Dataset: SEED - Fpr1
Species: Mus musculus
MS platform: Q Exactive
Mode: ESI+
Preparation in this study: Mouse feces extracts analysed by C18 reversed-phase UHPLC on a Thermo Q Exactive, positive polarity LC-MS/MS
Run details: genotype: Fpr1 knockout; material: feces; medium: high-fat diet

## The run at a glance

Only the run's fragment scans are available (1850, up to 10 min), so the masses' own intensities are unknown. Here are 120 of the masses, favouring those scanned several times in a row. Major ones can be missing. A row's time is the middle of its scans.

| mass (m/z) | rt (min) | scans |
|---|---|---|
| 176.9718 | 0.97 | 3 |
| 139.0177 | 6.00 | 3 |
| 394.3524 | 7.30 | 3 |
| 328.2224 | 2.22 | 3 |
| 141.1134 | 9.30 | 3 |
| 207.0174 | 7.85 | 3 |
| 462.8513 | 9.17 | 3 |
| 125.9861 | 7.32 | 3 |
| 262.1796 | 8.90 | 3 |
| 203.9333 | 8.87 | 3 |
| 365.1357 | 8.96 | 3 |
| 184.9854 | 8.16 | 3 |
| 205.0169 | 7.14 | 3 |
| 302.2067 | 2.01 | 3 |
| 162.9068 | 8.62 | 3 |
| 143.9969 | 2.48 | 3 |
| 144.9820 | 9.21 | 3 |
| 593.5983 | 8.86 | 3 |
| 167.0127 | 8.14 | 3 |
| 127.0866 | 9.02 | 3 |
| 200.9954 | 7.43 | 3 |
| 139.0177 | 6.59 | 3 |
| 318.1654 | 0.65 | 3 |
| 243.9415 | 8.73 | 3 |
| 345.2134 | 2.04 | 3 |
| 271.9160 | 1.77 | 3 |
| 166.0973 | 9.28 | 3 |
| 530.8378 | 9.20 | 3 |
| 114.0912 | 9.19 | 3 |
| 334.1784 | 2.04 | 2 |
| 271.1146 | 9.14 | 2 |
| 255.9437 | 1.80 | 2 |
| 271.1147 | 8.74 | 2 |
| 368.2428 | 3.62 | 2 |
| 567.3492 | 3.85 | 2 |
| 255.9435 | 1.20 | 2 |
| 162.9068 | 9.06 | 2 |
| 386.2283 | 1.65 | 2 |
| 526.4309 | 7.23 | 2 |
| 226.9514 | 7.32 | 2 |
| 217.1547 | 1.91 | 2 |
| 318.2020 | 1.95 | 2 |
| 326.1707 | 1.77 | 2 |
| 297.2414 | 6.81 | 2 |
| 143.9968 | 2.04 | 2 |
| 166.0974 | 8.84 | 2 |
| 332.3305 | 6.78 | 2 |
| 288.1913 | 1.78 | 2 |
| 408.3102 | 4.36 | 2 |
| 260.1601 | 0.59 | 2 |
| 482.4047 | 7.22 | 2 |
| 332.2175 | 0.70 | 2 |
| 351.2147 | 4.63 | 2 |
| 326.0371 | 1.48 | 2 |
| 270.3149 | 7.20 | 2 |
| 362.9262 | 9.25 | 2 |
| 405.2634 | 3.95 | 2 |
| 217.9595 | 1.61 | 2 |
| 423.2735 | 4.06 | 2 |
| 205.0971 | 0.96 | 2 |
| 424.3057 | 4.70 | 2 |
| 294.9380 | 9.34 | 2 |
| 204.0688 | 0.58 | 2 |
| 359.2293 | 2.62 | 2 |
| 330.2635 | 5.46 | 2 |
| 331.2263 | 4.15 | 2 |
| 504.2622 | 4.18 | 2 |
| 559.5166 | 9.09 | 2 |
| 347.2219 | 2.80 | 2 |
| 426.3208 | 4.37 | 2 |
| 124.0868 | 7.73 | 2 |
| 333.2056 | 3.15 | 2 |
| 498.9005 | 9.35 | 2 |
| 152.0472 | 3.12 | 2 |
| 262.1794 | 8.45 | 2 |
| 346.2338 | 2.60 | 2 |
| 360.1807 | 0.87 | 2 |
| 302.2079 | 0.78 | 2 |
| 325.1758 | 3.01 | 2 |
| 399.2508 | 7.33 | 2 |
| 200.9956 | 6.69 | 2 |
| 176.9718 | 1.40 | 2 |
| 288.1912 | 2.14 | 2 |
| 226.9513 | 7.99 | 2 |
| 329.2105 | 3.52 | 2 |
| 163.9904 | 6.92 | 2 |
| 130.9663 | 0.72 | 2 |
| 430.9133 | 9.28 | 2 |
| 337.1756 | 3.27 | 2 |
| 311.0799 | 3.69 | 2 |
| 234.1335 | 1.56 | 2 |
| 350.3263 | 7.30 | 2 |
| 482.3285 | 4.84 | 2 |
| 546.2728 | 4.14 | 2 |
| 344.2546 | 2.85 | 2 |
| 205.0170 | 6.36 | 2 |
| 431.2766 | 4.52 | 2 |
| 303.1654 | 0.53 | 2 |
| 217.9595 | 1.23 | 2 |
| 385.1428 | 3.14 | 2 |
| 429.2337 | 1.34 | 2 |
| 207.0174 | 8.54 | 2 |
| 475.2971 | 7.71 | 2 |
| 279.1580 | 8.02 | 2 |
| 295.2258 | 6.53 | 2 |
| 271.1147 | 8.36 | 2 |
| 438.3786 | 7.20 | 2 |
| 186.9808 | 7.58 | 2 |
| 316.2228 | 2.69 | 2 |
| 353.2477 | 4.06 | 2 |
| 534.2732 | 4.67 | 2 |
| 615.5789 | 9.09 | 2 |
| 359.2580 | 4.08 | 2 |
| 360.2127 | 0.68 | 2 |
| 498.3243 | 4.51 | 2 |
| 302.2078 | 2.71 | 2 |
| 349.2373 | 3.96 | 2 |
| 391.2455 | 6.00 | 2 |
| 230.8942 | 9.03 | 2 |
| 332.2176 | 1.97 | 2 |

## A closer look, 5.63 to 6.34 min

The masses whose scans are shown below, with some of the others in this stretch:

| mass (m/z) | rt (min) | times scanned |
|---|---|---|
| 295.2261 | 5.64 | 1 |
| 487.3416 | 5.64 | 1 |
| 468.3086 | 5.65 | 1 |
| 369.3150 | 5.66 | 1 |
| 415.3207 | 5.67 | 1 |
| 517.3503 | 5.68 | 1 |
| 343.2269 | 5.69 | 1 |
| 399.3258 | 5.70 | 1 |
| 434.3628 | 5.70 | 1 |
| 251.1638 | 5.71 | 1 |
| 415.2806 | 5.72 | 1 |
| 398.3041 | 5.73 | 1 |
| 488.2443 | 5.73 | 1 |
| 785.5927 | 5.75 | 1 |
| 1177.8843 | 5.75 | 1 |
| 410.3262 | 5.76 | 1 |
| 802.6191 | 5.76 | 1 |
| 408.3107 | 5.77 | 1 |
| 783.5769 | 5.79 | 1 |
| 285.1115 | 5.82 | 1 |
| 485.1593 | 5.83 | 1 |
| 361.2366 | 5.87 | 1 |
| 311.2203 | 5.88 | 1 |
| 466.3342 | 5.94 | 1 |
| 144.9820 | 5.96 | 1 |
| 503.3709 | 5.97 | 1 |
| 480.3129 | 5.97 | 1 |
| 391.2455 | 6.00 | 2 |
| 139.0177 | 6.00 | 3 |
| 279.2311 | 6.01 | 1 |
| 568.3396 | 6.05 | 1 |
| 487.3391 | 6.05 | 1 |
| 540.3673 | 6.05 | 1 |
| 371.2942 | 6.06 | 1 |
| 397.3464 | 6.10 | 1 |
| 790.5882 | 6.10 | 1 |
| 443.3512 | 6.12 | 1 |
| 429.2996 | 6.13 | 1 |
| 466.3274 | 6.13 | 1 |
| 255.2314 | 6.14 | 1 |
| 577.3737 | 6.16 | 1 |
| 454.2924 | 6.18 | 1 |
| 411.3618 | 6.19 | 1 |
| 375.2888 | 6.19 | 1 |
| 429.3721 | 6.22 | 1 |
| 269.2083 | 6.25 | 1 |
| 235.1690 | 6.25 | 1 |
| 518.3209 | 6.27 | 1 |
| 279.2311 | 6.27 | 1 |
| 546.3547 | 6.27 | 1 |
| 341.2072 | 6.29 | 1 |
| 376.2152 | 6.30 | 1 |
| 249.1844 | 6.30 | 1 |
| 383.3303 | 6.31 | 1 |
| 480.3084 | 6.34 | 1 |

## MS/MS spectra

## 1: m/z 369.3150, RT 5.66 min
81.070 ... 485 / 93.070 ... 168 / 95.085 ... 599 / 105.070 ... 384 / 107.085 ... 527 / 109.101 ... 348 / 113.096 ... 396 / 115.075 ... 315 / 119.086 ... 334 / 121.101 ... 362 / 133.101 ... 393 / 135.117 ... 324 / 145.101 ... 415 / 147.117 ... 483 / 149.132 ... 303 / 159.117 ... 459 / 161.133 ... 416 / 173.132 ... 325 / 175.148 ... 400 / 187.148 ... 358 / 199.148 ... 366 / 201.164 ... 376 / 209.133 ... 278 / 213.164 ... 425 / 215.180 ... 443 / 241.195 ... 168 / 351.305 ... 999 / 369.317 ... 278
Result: The ion is C26H41O+. Estimated probability 1.00. Class: Steroids and steroid derivatives.
Annotated peaks: 369.317 = precursor; 351.305 = C26H39+ (loss of H2O); 241.195 = C18H25+; 215.180 = C16H23+; 213.164 = C16H21+; 201.164 = C15H21+; 199.148 = C15H19+; 187.148 = C14H19+; 175.148 = C13H19+; 173.132 = C13H17+; 161.133 = C12H17+; 159.117 = C12H15+; 149.132 = C11H17+; 147.117 = C11H15+; 145.101 = C11H13+; 135.117 = C10H15+; 133.101 = C10H13+; 121.101 = C9H13+; 119.086 = C9H11+; 113.096 = C7H13O+; 109.101 = C8H13+; 107.085 = C8H11+; 105.070 = C8H9+; 95.085 = C7H11+; 93.070 = C7H9+; 81.070 = C6H9+

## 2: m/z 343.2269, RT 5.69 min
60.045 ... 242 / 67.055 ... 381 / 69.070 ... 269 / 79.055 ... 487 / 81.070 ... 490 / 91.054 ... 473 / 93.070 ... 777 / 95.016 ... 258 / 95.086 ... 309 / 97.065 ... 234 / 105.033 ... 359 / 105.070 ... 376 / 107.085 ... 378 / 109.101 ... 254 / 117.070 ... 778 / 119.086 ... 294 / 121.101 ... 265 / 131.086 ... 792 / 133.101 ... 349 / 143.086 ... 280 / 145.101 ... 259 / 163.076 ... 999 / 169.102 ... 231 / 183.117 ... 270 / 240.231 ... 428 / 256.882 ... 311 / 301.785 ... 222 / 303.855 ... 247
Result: The ion is C22H31O3+. Estimated probability 1.00.
Annotated peaks: 183.117 = C14H15+; 163.076 = C10H11O2+; 145.101 = C11H13+; 143.086 = C11H11+; 133.101 = C10H13+; 131.086 = C10H11+; 121.101 = C9H13+; 119.086 = C9H11+; 117.070 = C9H9+; 109.101 = C8H13+; 107.085 = C8H11+; 105.070 = C8H9+; 105.033 = C7H5O+; 97.065 = C6H9O+; 95.086 = C7H11+; 93.070 = C7H9+; 91.054 = C7H7+; 81.070 = C6H9+; 79.055 = C6H7+; 69.070 = C5H9+; 67.055 = C5H7+
Structure candidates for C22H32O4 [M+H-H2O]+, most likely first: Iloprost, CC#CCC(C)C(O)C=CC1C(O)CC2CC(=CCCCC(=O)O)CC21 (8%); none of these (92%)

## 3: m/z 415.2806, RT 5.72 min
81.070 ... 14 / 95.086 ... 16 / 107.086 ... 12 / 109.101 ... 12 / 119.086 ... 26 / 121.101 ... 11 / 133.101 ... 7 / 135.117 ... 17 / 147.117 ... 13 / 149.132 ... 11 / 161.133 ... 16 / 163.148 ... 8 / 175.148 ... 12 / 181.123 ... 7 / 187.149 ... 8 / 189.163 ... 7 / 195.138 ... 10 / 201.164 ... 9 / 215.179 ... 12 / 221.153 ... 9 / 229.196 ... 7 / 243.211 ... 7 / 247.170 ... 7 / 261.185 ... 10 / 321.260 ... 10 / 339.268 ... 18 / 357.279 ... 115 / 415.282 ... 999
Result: Likely ChenoDeoxyCholic acid, CC(CCC(=O)O)C1CCC2C3C(O)CC4CC(O)CCC4(C)C3CCC12C or a close isomer (C24H40O4, [M+Na]+). Estimated probability 0.85. Class: Steroids and steroid derivatives.
Annotated peaks: 415.282 = precursor; 357.279 = C24H37O2+; 339.268 = C24H35O+; 261.185 = C17H25O2+; 247.170 = C16H23O2+; 243.211 = C18H27+; 229.196 = C17H25+; 221.153 = C14H21O2+; 215.179 = C16H23+; 201.164 = C15H21+; 195.138 = C12H19O2+; 189.163 = C14H21+; 187.149 = C14H19+; 181.123 = C11H17O2+; 175.148 = C13H19+; 163.148 = C12H19+; 161.133 = C12H17+; 149.132 = C11H17+; 147.117 = C11H15+; 135.117 = C10H15+; 133.101 = C10H13+; 121.101 = C9H13+; 119.086 = C9H11+; 109.101 = C8H13+; 107.086 = C8H11+; 95.086 = C7H11+; 81.070 = C6H9+

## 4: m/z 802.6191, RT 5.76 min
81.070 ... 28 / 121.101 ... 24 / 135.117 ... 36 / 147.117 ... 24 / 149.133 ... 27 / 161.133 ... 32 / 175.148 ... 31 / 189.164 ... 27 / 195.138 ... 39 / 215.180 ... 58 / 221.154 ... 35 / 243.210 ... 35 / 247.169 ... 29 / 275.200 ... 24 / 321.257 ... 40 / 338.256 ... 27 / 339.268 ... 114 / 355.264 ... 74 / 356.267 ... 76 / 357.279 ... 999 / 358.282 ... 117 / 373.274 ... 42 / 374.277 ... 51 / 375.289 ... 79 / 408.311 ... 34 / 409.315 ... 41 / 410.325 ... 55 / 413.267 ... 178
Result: Elutes with scan 3, and the two masses fit one molecule, C24H40O4, as [M+Na]+ there and [2M+NH4]+ here. The ion is then C48H84NO8+.
Annotated peaks: 413.267 = C26H37O4+; 410.325 = C24H44NO4+; 409.315 = C21H45O7+; 375.289 = C24H39O3+; 373.274 = C24H37O3+; 357.279 = C24H37O2+; 355.264 = C24H35O2+; 339.268 = C24H35O+; 321.257 = C24H33+; 215.180 = C16H23+

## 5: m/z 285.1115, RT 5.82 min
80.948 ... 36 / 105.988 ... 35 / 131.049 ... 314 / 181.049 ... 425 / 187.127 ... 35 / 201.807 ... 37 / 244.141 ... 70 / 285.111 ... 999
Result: Likely formula C17H16O4 ([M+H]+, ion C17H17O4+). Estimated probability 0.70.
Annotated peaks: 285.111 = precursor; 181.049 = C9H9O4+; 131.049 = C9H7O+
Structure candidates for C17H16O4 [M+H]+, most likely first: Flavokawain b, COc1cc(O)c(C(=O)C=Cc2ccccc2)c(OC)c1 (14%); Alpinetin Methyl Ether, COc1cc(OC)c2c(c1)OC(c1ccccc1)CC2=O (6%); 2',4'-dihydroxy-3'-methyl-6'-methoxychalcone, COc1cc(O)c(C)c(O)c1C(=O)C=Cc1ccccc1 (4%); none of these (76%)

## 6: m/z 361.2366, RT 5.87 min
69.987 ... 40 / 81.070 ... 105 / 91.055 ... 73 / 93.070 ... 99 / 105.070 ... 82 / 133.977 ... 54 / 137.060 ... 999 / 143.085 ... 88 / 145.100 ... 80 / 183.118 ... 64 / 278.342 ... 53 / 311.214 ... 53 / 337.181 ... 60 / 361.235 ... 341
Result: The ion is C22H33O4+. Estimated probability 0.98.
Annotated peaks: 361.235 = precursor; 183.118 = C14H15+; 145.100 = C11H13+; 143.085 = C11H11+; 137.060 = C8H9O2+; 105.070 = C8H9+; 93.070 = C7H9+; 91.055 = C7H7+; 81.070 = C6H9+

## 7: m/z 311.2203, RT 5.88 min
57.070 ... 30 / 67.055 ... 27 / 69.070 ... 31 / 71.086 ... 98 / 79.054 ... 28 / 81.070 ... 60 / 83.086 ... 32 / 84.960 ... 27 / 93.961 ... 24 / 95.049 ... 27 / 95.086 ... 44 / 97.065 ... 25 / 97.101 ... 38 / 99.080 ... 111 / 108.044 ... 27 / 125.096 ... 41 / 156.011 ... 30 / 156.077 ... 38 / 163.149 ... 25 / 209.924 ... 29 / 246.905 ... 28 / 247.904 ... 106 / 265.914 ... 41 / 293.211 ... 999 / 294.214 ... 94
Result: Likely formula C18H30O4 ([M+H]+, ion C18H31O4+). Estimated probability 0.75.
Annotated peaks: 293.211 = C18H29O3+ (loss of H2O); 125.096 = C8H13O+; 99.080 = C6H11O+; 95.086 = C7H11+; 81.070 = C6H9+; 71.086 = C5H11+

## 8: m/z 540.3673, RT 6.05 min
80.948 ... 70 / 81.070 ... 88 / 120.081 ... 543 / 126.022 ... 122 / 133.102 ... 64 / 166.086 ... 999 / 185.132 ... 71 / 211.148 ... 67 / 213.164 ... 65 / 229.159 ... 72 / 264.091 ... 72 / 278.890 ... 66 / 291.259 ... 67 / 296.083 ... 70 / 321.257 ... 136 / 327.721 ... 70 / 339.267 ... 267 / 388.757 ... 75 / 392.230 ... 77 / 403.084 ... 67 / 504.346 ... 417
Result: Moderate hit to Phenylalanine conjugated chenodeoxycholic acid, CC(CCC(=O)NC(Cc1ccccc1)C(=O)O)C1CCC2C3C(O)CC4CC(O)CCC4(C)C3CCC12C; C33H49NO5 as [M+H]+. The formula is firmer than the structure. Alternative with the same formula: Phe-DCA (CC(CCC(=O)NC(Cc1ccccc1)C(=O)O)C1CCC2C3CCC4CC(O)CCC4(C)C3CC(O)C12C). Class: Lipids and lipid-like molecules / Steroids and steroid derivatives.
Annotated peaks: 504.346 = C33H46NO3+ (loss of 2 H2O); 339.267 = C24H35O+; 321.257 = C24H33+; 229.159 = C16H21O+; 213.164 = C16H21+; 211.148 = C16H19+; 185.132 = C14H17+; 166.086 = C9H12NO2+; 133.102 = C10H13+; 120.081 = C8H10N+; 81.070 = C6H9+

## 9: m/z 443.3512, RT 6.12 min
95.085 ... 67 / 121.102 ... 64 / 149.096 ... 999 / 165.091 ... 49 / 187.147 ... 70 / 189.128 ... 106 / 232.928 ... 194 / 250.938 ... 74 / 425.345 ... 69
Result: The ion is C29H47O3+. Estimated probability 0.95. Class: Prenol lipids.
Annotated peaks: 189.128 = C13H17O+; 187.147 = C14H19+; 165.091 = C10H13O2+; 149.096 = C10H13O+; 121.102 = C9H13+; 95.085 = C7H11+
Structure candidates for C29H46O3 [M+H]+, most likely first: CCCCCCCCCCCC=CCC1(C)CCc2c(C)c(OC(C)=O)c(C)c(C)c2O1 (4%); CC(=CCCC1(C)CCc2c(C)cc(C)c(C)c2O1)CCCC(C)CCCC(C)C(=O)O (in silico) (4%); CC(C)=CCCC(C)=CCCC(C)=CCCC(C)(O)CCc1c(C)c(O)c(C)c(C)c1O (3%); none of these (89%)

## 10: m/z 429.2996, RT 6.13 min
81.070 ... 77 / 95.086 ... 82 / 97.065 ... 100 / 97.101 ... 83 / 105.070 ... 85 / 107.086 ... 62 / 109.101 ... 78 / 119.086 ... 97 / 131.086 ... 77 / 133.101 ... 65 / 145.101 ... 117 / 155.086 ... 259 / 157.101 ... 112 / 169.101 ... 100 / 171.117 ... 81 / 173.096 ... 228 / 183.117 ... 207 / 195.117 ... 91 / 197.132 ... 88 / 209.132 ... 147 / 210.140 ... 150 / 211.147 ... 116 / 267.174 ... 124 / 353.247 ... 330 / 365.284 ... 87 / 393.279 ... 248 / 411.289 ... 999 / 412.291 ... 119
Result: The ion is C27H41O4+. Estimated probability 1.00. Class: Steroids and steroid derivatives.
Annotated peaks: 411.289 = C27H39O3+ (loss of H2O); 393.279 = C27H37O2+ (loss of 2 H2O); 365.284 = C26H37O+ (loss of CH2O2 + H2O); 353.247 = C24H33O2+ (loss of C3H8O2); 267.174 = C19H23O+; 211.147 = C16H19+; 210.140 = C16H18+•; 209.132 = C16H17+; 197.132 = C15H17+; 195.117 = C15H15+; 183.117 = C14H15+; 173.096 = C12H13O+; 171.117 = C13H15+; 169.101 = C13H13+; 157.101 = C12H13+; 155.086 = C12H11+; 145.101 = C11H13+; 133.101 = C10H13+; 131.086 = C10H11+; 119.086 = C9H11+; 109.101 = C8H13+; 107.086 = C8H11+; 105.070 = C8H9+; 97.101 = C7H13+; 97.065 = C6H9O+; 95.086 = C7H11+; 81.070 = C6H9+

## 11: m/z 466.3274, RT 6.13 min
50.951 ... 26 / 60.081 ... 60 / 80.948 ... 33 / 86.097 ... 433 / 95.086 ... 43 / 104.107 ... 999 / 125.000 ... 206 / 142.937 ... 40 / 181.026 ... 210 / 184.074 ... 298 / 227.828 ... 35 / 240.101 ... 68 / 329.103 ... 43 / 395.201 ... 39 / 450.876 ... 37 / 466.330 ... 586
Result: [M+H]+ of LPC O-15:1, C23H48NO6P. Estimated probability 0.97.
Annotated peaks: 466.330 = precursor; 184.074 = C5H15NO4P+; 181.026 = C5H10O5P+; 125.000 = C2H6O4P+; 104.107 = C5H14NO+; 95.086 = C7H11+; 86.097 = C5H12N+; 60.081 = C3H10N+

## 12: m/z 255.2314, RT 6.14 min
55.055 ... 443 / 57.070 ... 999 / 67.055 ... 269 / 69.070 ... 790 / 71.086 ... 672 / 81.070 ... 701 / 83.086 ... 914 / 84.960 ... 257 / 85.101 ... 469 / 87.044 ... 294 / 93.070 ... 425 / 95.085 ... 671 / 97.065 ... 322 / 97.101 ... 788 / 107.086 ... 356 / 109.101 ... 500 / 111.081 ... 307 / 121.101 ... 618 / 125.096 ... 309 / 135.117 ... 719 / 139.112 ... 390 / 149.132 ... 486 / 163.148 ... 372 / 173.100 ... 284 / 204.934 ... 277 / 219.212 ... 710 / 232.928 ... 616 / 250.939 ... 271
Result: The ion is C16H31O2+. Estimated probability 1.00.
Annotated peaks: 219.212 = C16H27+ (loss of 2 H2O); 139.112 = C9H15O+; 135.117 = C10H15+; 125.096 = C8H13O+; 121.101 = C9H13+; 111.081 = C7H11O+; 109.101 = C8H13+; 107.086 = C8H11+; 97.101 = C7H13+; 97.065 = C6H9O+; 95.085 = C7H11+; 93.070 = C7H9+; 87.044 = C4H7O2+; 85.101 = C6H13+; 83.086 = C6H11+; 81.070 = C6H9+; 71.086 = C5H11+; 69.070 = C5H9+; 67.055 = C5H7+; 57.070 = C4H9+; 55.055 = C4H7+

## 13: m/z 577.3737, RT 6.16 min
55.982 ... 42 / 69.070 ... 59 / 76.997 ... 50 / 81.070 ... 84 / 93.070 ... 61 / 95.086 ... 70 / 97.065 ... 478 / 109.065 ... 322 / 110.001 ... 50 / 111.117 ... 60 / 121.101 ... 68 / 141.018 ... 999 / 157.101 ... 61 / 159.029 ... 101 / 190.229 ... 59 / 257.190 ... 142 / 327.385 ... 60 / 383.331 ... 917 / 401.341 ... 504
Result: Likely formula C33H52O8 ([M+H]+, ion C33H53O8+). Estimated probability 0.88. Class: Steroids and steroid derivatives.
Annotated peaks: 401.341 = C27H45O2+; 383.331 = C27H43O+; 257.190 = C18H25O+; 159.029 = C6H7O5+; 157.101 = C12H13+; 141.018 = C6H5O4+; 121.101 = C9H13+; 111.117 = C8H15+; 109.065 = C7H9O+; 97.065 = C6H9O+; 95.086 = C7H11+; 93.070 = C7H9+; 81.070 = C6H9+; 69.070 = C5H9+
Structure candidates for C33H52O8 [M+H]+, most likely first: CC(C)CCCC(C)C1C(OC2OC(C(=O)O)C(O)C(O)C2O)CC2C3CCC4=CC(=O)CCC4(C)C3CCC21C (in silico) (5%); CC(CCCC(C)C1CCC2C3CCC4=CC(=O)CCC4(C)C3CCC12C)COC1OC(C(=O)O)C(O)C(O)C1O (in silico) (3%); CC(C)CCC(OC1OC(C(=O)O)C(O)C(O)C1O)C(C)C1CCC2C3CCC4=CC(=O)CCC4(C)C3CCC12C (in silico) (3%); none of these (89%)

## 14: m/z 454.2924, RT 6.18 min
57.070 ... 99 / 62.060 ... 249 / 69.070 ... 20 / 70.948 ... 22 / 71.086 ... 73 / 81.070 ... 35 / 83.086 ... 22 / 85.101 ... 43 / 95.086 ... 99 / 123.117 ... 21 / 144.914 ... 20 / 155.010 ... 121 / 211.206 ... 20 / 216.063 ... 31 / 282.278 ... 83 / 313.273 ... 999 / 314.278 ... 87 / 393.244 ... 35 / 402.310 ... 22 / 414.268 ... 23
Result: Lipid: LPE 16:0 (C21H44NO7P, [M+H]+). Branching and the place of the chain on the backbone are not determined.
Annotated peaks: 313.273 = C19H37O3+; 282.278 = C18H36NO+; 155.010 = C3H8O5P+; 95.086 = C7H11+; 85.101 = C6H13+; 71.086 = C5H11+; 62.060 = C2H8NO+; 57.070 = C4H9+

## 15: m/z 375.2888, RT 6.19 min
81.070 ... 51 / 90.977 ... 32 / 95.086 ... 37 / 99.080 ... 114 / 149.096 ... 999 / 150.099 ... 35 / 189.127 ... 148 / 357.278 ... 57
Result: The ion is C24H39O3+. Estimated probability 1.00.
Annotated peaks: 357.278 = C24H37O2+ (loss of H2O); 189.127 = C13H17O+; 149.096 = C10H13O+; 99.080 = C6H11O+; 81.070 = C6H9+

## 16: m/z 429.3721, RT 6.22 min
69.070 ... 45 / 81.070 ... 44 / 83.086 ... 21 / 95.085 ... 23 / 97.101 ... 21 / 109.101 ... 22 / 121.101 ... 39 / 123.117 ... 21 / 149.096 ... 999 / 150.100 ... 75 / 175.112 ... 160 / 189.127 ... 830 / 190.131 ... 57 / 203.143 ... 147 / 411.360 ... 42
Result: The ion is C29H49O2+. Estimated probability 1.00. Class: Prenol lipids.
Annotated peaks: 411.360 = C29H47O+ (loss of H2O); 203.143 = C14H19O+; 189.127 = C13H17O+; 175.112 = C12H15O+; 149.096 = C10H13O+; 81.070 = C6H9+; 69.070 = C5H9+

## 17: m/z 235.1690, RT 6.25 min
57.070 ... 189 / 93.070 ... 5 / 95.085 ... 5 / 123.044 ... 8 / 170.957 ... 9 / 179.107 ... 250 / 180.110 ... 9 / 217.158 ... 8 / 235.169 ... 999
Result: The ion is C15H23O2+. Estimated probability 1.00.
Annotated peaks: 235.169 = precursor; 179.107 = C11H15O2+ (loss of C4H8); 57.070 = C4H9+

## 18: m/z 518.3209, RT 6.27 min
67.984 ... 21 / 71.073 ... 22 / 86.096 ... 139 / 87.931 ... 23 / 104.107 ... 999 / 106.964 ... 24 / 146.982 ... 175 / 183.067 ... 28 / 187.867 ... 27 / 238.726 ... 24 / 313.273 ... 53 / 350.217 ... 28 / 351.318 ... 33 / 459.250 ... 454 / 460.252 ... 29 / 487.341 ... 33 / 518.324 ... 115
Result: [M+Na]+ of LPC 16:0, C24H50NO7P; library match, given at the level the spectrum supports.
Annotated peaks: 518.324 = precursor; 459.250 = C21H41NaO7P+ (loss of C3H9N); 313.273 = C19H37O3+; 146.982 = C2H5NaO4P+; 104.107 = C5H14NO+; 86.096 = C5H12N+

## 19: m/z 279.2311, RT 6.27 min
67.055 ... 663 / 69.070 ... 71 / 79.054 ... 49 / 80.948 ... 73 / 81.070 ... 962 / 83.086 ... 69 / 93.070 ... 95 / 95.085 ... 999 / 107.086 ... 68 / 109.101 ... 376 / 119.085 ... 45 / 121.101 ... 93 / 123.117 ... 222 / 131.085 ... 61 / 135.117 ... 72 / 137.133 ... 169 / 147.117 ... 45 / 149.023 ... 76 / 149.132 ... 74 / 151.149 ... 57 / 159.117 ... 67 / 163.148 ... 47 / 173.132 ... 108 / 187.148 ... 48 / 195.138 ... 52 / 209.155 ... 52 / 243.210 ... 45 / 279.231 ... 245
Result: The ion is C18H31O2+. Estimated probability 1.00. Class: Fatty Acyls.
Annotated peaks: 279.231 = precursor; 243.210 = C18H27+ (loss of 2 H2O); 209.155 = C13H21O2+ (loss of C5H10); 195.138 = C12H19O2+ (loss of C6H12); 163.148 = C12H19+; 151.149 = C11H19+; 149.132 = C11H17+; 147.117 = C11H15+; 137.133 = C10H17+; 135.117 = C10H15+; 131.085 = C10H11+; 123.117 = C9H15+; 121.101 = C9H13+; 119.085 = C9H11+; 109.101 = C8H13+; 107.086 = C8H11+; 95.085 = C7H11+; 93.070 = C7H9+; 83.086 = C6H11+; 81.070 = C6H9+; 79.054 = C6H7+; 69.070 = C5H9+; 67.055 = C5H7+

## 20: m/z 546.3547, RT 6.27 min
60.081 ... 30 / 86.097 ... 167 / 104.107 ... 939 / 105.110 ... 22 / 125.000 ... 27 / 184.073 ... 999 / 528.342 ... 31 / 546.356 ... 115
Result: LPC 20:3, C28H52NO7P, [M+H]+; lysophosphatidylcholine by its class-specific fragments.
Annotated peaks: 546.356 = precursor; 184.073 = C5H15NO4P+; 104.107 = C5H14NO+; 86.097 = C5H12N+

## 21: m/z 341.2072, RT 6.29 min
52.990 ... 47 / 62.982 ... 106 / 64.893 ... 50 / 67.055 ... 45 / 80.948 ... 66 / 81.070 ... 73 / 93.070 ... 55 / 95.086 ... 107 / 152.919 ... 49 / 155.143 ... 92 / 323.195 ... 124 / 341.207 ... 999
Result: Ion formula probably C20H30NaO3+. Another ion of the same compound would help confirm this.

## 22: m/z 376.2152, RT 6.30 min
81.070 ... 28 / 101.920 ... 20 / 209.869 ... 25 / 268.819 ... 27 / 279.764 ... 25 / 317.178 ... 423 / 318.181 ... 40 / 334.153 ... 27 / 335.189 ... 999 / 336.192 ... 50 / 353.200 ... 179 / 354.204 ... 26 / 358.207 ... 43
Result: Unassigned.

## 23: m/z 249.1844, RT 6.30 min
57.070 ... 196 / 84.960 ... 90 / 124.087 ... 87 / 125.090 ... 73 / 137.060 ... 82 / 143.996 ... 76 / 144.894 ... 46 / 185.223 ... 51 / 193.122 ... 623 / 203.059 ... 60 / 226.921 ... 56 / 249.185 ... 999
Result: [M+H]+ of C16H24O2; best candidate, uncertain: 3',5'-Bis(tert-butyl)-4'-hydroxyacetophenone, CC(=O)c1cc(C(C)(C)C)c(O)c(C(C)(C)C)c1. Estimated probability 0.60.
Annotated peaks: 249.185 = precursor; 193.122 = C12H17O2+ (loss of C4H8); 137.060 = C8H9O2+; 57.070 = C4H9+
Structure candidates for C16H24O2 [M+H]+, most likely first: 3',5'-Bis(tert-butyl)-4'-hydroxyacetophenone, CC(=O)c1cc(C(C)(C)C)c(O)c(C(C)(C)C)c1 (60%); none of these (40%)

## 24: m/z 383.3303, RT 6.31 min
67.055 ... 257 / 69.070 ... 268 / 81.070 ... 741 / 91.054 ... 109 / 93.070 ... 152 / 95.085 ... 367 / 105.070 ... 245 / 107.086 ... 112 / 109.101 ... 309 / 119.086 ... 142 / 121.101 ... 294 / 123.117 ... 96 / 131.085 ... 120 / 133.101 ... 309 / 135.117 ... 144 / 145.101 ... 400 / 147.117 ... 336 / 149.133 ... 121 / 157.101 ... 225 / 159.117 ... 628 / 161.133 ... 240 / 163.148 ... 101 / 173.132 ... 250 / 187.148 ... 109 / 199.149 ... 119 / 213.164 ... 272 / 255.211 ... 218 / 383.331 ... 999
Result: The ion is C27H43O+. Estimated probability 1.00. Class: Steroids and steroid derivatives.
Annotated peaks: 383.331 = precursor; 255.211 = C19H27+; 213.164 = C16H21+; 199.149 = C15H19+; 187.148 = C14H19+; 173.132 = C13H17+; 163.148 = C12H19+; 161.133 = C12H17+; 159.117 = C12H15+; 157.101 = C12H13+; 149.133 = C11H17+; 147.117 = C11H15+; 145.101 = C11H13+; 135.117 = C10H15+; 133.101 = C10H13+; 131.085 = C10H11+; 123.117 = C9H15+; 121.101 = C9H13+; 119.086 = C9H11+; 109.101 = C8H13+; 107.086 = C8H11+; 105.070 = C8H9+; 95.085 = C7H11+; 93.070 = C7H9+; 91.054 = C7H7+; 81.070 = C6H9+; 69.070 = C5H9+; 67.055 = C5H7+

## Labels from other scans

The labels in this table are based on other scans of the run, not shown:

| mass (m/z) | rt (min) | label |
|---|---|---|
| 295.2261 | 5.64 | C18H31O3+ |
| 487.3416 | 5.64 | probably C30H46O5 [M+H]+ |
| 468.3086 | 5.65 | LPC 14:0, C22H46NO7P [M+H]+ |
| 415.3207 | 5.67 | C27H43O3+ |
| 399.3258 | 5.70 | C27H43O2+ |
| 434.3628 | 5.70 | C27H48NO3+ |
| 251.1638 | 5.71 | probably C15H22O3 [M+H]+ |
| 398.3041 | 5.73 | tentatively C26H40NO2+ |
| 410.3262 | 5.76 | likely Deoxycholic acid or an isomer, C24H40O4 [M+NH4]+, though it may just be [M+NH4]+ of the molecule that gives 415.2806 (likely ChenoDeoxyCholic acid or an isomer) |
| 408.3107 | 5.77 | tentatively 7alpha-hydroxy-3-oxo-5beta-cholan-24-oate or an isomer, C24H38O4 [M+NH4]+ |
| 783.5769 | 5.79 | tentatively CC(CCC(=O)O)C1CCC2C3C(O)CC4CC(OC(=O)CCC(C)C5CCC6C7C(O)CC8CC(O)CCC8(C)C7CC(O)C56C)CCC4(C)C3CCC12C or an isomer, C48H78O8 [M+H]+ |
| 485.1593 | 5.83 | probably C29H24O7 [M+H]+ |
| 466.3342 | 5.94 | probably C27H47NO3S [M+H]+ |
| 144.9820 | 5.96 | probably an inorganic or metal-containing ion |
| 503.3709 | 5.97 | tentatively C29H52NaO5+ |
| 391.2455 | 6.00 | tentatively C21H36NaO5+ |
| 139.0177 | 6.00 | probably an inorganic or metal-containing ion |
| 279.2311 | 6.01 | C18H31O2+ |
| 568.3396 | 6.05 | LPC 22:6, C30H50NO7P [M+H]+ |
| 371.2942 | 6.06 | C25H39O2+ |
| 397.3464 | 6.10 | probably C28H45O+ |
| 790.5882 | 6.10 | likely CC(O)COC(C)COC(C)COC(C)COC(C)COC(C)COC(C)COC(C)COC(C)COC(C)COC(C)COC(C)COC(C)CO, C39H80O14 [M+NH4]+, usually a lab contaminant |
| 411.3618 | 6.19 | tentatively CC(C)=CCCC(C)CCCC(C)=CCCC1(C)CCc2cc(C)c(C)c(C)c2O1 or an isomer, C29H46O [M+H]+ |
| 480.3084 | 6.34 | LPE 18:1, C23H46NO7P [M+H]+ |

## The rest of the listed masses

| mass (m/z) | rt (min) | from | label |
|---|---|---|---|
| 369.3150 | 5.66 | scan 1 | C26H41O+ |
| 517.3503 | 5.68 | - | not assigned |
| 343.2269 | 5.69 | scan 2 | C22H31O3+ |
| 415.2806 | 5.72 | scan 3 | likely ChenoDeoxyCholic acid or an isomer, C24H40O4 [M+Na]+ |
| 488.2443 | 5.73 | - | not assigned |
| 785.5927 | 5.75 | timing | probably [2M+H]+ of the molecule that gives 415.2806 (likely ChenoDeoxyCholic acid or an isomer) |
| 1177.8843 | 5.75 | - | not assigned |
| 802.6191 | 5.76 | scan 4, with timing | probably [2M+NH4]+ of the molecule that gives 415.2806 (likely ChenoDeoxyCholic acid or an isomer) |
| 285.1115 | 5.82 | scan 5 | probably C17H16O4 [M+H]+ |
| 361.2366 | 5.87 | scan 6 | C22H33O4+ |
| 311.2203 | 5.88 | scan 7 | probably C18H30O4 [M+H]+ |
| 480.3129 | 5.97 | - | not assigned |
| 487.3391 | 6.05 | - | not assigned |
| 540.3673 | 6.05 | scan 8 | tentatively Phenylalanine conjugated chenodeoxycholic acid or an isomer, C33H49NO5 [M+H]+ |
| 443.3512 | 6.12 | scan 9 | C29H47O3+ |
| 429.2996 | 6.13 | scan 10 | C27H41O4+ |
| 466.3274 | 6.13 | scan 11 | LPC O-15:1, C23H48NO6P [M+H]+ |
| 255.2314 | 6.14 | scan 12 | C16H31O2+ |
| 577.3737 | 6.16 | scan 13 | probably C33H52O8 [M+H]+ |
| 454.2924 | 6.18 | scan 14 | LPE 16:0, C21H44NO7P [M+H]+ |
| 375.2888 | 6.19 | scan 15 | C24H39O3+ |
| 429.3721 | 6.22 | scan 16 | C29H49O2+ |
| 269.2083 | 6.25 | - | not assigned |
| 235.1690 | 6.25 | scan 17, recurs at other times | C15H23O2+ (perhaps background, or a peak's tail) |
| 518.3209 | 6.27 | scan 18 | putatively LPC 16:0, C24H50NO7P [M+Na]+ |
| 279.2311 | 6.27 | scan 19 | C18H31O2+ |
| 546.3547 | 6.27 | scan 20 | LPC 20:3, C28H52NO7P [M+H]+ |
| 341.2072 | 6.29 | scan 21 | tentatively C20H30NaO3+ |
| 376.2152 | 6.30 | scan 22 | not assigned |
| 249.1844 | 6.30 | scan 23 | tentatively 3',5'-Bis(tert-butyl)-4'-hydroxyacetophenone, C16H24O2 [M+H]+, usually a lab contaminant |
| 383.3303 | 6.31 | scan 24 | C27H43O+ |

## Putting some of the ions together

- At 5.72 min, 3 masses probably come from one molecule, likely ChenoDeoxyCholic acid or an isomer (C24H40O4): 415.2806 [M+Na]+, 785.5927 [2M+H]+ and 802.6191 [2M+NH4]+.